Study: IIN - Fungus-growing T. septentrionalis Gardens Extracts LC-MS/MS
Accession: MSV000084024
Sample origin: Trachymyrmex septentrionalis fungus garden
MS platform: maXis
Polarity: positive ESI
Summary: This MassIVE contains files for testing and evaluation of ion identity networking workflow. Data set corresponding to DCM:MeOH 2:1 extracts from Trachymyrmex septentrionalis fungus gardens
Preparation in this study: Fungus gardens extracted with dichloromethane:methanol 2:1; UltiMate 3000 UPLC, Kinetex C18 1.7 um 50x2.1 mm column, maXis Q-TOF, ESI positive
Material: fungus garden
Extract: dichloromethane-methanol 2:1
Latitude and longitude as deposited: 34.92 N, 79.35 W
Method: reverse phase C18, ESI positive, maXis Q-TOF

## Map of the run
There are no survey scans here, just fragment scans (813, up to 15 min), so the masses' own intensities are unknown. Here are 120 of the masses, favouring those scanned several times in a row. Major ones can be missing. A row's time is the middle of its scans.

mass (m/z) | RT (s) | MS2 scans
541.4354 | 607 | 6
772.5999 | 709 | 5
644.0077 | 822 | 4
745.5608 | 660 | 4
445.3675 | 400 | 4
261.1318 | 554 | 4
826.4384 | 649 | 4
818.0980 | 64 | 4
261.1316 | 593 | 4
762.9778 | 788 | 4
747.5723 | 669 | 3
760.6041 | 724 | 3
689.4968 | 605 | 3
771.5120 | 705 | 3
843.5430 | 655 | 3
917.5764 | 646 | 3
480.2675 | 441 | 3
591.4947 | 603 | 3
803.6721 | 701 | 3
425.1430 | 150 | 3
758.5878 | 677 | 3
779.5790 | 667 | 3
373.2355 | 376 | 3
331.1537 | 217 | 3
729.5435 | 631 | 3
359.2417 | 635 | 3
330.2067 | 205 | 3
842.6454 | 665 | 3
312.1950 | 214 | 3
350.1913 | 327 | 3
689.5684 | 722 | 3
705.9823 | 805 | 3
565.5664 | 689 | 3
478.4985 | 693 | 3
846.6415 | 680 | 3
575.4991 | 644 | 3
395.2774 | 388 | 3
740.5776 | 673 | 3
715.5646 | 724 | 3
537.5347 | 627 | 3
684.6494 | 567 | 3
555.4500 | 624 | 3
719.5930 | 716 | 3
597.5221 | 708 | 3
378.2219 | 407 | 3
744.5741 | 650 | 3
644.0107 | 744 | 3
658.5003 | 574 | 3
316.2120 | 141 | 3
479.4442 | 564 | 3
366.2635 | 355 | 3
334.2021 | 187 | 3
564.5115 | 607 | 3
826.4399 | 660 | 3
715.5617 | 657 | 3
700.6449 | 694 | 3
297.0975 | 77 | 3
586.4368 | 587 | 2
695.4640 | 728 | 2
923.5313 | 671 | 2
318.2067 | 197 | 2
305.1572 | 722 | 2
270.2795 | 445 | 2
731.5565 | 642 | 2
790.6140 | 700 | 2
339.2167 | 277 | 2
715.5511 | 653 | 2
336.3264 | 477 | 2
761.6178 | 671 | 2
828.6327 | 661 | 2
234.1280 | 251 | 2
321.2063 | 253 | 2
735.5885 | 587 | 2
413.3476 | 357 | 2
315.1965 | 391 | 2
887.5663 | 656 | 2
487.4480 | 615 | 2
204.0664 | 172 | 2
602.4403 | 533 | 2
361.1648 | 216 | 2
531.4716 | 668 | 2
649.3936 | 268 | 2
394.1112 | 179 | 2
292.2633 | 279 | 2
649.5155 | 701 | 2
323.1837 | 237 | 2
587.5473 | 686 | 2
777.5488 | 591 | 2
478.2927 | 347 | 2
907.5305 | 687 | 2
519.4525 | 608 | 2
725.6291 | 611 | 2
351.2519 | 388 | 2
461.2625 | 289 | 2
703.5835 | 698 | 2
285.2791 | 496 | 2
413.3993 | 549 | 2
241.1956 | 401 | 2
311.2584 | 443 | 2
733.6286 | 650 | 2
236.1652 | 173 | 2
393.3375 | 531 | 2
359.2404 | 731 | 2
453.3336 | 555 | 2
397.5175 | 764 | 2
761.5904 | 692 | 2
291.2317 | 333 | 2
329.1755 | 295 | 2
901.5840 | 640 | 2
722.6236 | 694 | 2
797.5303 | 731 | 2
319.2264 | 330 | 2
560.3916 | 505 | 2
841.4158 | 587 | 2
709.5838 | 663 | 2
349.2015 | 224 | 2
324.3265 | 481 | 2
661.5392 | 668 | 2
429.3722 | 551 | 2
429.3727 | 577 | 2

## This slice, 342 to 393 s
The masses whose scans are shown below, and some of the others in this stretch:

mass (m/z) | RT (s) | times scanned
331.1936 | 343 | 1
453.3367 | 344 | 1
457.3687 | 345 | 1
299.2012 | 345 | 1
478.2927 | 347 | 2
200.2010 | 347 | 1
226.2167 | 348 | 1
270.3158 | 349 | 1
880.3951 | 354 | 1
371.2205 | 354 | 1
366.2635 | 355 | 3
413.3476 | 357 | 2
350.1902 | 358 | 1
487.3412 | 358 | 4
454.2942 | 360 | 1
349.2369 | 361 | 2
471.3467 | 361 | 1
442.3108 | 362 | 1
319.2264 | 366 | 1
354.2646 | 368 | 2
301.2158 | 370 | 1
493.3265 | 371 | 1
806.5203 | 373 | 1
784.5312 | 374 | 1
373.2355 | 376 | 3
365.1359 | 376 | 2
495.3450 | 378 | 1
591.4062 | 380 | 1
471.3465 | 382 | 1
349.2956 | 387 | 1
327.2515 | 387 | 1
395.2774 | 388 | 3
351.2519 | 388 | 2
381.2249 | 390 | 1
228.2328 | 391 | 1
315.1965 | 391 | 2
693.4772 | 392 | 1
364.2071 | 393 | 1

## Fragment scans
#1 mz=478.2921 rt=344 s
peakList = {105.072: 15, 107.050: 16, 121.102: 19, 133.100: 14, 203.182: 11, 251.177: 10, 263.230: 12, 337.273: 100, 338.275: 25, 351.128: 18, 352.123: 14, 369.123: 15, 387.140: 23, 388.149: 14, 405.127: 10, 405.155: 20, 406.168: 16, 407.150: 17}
Fragments are those of a lysophosphatidylethanolamine. Mass fits LPE 18:2, C23H44NO7P, as [M+H]+. Double-bond position and branching are not determined.
Fragment ions: 107.050 C7H7O+; 121.102 C9H13+; 133.100 C10H13+; 251.177 C12H28O3P+; 337.273 C21H37O3+

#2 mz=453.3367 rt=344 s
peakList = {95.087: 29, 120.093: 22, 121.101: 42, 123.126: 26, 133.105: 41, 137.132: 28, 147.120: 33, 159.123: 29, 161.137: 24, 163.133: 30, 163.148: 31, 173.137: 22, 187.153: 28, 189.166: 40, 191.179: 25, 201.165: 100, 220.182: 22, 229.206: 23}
Ion formula C30H45O3+; adduct and structure open. Some main peaks are unassigned, so the spectrum may be mixed.

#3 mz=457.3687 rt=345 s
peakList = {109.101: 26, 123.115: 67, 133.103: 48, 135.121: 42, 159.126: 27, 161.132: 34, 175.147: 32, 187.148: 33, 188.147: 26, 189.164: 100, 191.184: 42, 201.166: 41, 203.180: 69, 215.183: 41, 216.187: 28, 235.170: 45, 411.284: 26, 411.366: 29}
Ion formula C30H49O3+; adduct and structure open. Some main peaks are unassigned, so the spectrum may be mixed.

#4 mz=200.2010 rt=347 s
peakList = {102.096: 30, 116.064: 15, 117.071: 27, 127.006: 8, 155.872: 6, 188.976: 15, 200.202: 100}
Tentative composition C12H26NO+.

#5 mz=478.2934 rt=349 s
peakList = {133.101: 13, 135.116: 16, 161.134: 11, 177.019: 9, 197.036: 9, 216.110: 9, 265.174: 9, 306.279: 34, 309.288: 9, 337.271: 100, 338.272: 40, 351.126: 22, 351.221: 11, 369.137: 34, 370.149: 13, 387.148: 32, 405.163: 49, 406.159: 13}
Tentative composition C23H45NO7P+.
Fragment ions: 133.101 C10H13+; 135.116 C10H15+; 177.019 C9H5O4+; 197.036 C9H10O3P+; 306.279 C20H36NO+; 337.271 C21H37O3+

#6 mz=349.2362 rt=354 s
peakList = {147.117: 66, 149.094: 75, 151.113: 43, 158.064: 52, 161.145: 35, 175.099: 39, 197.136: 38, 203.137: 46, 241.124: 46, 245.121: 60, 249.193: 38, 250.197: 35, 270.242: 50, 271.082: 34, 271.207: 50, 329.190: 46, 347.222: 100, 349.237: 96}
Ion formula C21H33O4+; adduct and structure open. Some main peaks are unassigned, so the spectrum may be mixed.

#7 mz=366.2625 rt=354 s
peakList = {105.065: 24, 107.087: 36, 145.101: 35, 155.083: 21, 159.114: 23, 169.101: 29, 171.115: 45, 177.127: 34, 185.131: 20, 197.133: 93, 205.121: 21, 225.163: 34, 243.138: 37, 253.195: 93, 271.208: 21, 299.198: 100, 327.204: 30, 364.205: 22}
Tentative composition C21H36NO4+.

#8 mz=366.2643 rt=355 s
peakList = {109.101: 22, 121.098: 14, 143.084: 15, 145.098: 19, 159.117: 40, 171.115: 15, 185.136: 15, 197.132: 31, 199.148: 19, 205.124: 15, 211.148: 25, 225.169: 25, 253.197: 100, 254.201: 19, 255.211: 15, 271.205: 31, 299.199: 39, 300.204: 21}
Tentative composition C21H36NO4+.
Fragment ions: 109.101 C8H13+; 143.084 C11H11+; 159.117 C12H15+; 197.132 C15H17+; 199.148 C15H19+; 253.197 C19H25+; 255.211 C19H27+; 271.205 C19H27O+; 299.199 C20H27O2+

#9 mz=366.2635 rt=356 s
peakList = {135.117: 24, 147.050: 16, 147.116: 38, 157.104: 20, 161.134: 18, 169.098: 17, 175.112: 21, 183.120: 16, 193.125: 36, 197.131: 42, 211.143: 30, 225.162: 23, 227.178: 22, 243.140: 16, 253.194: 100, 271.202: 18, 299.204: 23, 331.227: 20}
Tentative composition C21H36NO4+. Some main peaks are unassigned, so the spectrum may be mixed.

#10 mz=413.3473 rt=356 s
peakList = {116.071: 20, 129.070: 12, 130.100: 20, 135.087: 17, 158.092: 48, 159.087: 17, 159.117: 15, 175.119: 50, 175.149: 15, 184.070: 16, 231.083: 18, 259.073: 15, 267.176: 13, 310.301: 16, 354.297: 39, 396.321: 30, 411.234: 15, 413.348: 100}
Mass differences fit NH3 to 396.321. Tentative formulas, best first: C22H45N4O3+, score 0.85. If right, neutral C22H44N4O3, [M+H]+. If C22H45N4O3+: peaks explained: 396.321 C22H42N3O3+, 354.297 C21H40NO3+, 175.149 C13H19+, 175.119 C6H15N4O2+, 159.117 C12H15+, 159.087 C5H11N4O2+, 158.092 C6H12N3O2+, 129.070 C10H9+, 116.071 C5H10NO2+. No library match.

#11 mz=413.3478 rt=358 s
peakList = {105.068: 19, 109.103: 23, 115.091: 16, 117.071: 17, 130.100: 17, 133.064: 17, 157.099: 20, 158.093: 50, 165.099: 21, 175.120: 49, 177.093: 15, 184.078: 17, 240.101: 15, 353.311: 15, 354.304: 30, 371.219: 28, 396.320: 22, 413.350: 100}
Tentative composition C22H45N4O3+.

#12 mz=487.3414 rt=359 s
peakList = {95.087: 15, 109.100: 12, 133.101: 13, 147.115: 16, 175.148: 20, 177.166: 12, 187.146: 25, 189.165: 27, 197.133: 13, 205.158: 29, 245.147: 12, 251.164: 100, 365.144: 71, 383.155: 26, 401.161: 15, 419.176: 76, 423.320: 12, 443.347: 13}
Ion formula C30H47O5+; adduct and structure open. Some main peaks are unassigned, so the spectrum may be mixed.

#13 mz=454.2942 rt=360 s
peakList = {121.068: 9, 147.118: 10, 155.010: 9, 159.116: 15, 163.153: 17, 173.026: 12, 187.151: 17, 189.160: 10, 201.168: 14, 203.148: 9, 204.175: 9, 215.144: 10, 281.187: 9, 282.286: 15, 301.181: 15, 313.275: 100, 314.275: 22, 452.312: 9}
Fragments are those of a lysophosphatidylethanolamine. Mass fits LPE 16:0, C21H44NO7P, as [M+H]+. Branching and the place of the chain on the backbone are not determined.
Fragment ions: 155.010 C3H8O5P+; 159.116 C12H15+; 204.175 C14H22N+; 215.144 C15H19O+; 281.187 C13H30O4P+; 313.275 C19H37O3+

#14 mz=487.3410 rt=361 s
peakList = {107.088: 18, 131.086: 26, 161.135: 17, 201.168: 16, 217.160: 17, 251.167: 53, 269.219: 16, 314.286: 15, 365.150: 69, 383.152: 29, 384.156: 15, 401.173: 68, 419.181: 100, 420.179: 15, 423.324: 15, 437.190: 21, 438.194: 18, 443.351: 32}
Tentative composition C30H47O5+. Some main peaks are unassigned, so the spectrum may be mixed.

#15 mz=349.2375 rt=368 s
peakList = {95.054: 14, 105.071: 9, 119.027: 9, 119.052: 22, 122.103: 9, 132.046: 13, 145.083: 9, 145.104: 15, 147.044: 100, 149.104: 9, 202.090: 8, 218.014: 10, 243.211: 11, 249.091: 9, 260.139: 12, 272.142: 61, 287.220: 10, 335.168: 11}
Tentative composition C21H33O4+. Some main peaks are unassigned, so the spectrum may be mixed.

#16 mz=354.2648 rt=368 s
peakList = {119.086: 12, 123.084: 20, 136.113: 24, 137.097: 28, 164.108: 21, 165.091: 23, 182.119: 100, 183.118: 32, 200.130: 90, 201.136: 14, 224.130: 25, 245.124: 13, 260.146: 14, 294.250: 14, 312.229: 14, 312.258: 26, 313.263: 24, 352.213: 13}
Tentative composition C20H36NO4+.

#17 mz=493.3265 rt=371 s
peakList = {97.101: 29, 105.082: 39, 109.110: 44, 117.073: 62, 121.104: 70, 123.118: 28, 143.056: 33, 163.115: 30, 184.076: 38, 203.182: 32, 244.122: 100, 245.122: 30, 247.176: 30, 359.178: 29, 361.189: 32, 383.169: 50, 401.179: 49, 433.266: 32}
By mass alone: 123.118 C9H15+, 97.101 C7H13+. No formula scored well. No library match.

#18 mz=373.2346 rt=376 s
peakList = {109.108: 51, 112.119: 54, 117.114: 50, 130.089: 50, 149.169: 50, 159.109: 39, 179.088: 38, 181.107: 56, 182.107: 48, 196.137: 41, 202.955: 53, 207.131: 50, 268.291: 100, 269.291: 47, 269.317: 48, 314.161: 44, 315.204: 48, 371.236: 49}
Ion formula C21H34NaO4+; adduct and structure open. This ion alone may not settle the call.

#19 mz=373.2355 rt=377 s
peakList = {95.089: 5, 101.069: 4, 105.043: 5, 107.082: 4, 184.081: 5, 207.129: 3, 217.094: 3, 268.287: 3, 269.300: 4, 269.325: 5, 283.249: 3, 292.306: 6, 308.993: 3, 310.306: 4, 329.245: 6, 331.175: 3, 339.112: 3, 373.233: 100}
Tentative composition C21H34NaO4+. This ion alone may not settle the call.

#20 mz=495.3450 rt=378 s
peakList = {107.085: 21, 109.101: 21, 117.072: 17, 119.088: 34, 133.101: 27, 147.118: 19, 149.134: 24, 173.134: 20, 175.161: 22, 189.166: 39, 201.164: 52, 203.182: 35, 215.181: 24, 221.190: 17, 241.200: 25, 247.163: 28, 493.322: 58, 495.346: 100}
Tentative composition C32H47O4+. Some main peaks are unassigned, so the spectrum may be mixed.

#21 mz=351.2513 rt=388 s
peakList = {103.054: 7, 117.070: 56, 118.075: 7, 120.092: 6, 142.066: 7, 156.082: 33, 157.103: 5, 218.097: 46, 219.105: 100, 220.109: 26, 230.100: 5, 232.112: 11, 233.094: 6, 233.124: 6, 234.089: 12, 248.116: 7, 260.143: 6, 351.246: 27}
Ion formula C21H35O4+; adduct and structure open. A better scan would help confirm this.

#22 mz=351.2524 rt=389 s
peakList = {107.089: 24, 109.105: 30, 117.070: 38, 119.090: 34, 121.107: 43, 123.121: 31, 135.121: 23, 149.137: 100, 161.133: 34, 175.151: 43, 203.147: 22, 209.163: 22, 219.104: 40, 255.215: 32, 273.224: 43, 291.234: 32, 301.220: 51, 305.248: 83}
C21H35O4+; most likely C21H34O4 as [M+H]+. No structure assigned. Some main peaks are unassigned, so the spectrum may be mixed.

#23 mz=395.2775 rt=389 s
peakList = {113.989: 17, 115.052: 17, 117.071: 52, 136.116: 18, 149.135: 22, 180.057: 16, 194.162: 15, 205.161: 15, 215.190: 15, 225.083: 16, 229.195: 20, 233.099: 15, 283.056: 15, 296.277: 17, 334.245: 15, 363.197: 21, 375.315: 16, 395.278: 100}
By mass alone: 117.071 C9H9+. No formula scored well. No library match.

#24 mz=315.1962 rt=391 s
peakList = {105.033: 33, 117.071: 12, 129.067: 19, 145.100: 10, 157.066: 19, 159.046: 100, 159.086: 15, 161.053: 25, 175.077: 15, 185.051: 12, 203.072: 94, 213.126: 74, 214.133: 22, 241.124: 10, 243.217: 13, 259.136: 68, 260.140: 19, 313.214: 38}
Tentative composition C20H27O3+. Some main peaks are unassigned, so the spectrum may be mixed.

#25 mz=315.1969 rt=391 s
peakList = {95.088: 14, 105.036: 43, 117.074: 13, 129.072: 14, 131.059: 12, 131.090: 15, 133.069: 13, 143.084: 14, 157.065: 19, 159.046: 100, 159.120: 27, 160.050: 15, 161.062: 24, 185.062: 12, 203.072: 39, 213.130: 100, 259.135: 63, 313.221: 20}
Mass differences fit C4H8 to 259.135. No formula scored well. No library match.

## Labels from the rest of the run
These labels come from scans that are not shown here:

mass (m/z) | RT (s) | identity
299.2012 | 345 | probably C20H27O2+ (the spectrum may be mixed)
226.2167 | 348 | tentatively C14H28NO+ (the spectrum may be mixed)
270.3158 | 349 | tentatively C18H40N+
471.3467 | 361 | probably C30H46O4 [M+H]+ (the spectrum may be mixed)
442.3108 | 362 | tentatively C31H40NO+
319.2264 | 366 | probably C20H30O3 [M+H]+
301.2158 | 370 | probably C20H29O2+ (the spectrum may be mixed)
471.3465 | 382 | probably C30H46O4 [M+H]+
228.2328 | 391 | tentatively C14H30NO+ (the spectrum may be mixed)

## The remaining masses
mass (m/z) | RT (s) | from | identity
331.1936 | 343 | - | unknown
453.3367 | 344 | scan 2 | probably C30H45O3+ (the spectrum may be mixed)
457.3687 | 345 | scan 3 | probably C30H49O3+ (the spectrum may be mixed)
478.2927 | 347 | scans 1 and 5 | LPE 18:2, C23H44NO7P [M+H]+
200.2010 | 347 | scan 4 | tentatively C12H26NO+
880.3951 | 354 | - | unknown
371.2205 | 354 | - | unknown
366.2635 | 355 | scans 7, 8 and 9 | tentatively C21H36NO4+
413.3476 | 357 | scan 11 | tentatively C22H45N4O3+
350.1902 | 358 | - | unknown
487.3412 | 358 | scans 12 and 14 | probably C30H47O5+ (the spectrum may be mixed)
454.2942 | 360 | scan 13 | LPE 16:0, C21H44NO7P [M+H]+
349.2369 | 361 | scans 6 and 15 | probably C21H33O4+ (the spectrum may be mixed)
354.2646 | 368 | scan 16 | tentatively C20H36NO4+
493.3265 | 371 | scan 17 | unknown
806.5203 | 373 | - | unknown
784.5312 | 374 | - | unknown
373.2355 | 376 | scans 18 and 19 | probably C21H34NaO4+
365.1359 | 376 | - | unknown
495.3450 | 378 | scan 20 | tentatively C32H47O4+ (the spectrum may be mixed)
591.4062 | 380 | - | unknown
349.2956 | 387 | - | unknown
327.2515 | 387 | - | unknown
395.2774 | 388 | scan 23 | unknown
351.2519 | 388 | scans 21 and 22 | probably C21H34O4 [M+H]+ (the spectrum may be mixed)
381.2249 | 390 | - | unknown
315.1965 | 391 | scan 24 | tentatively C20H27O3+ (the spectrum may be mixed)
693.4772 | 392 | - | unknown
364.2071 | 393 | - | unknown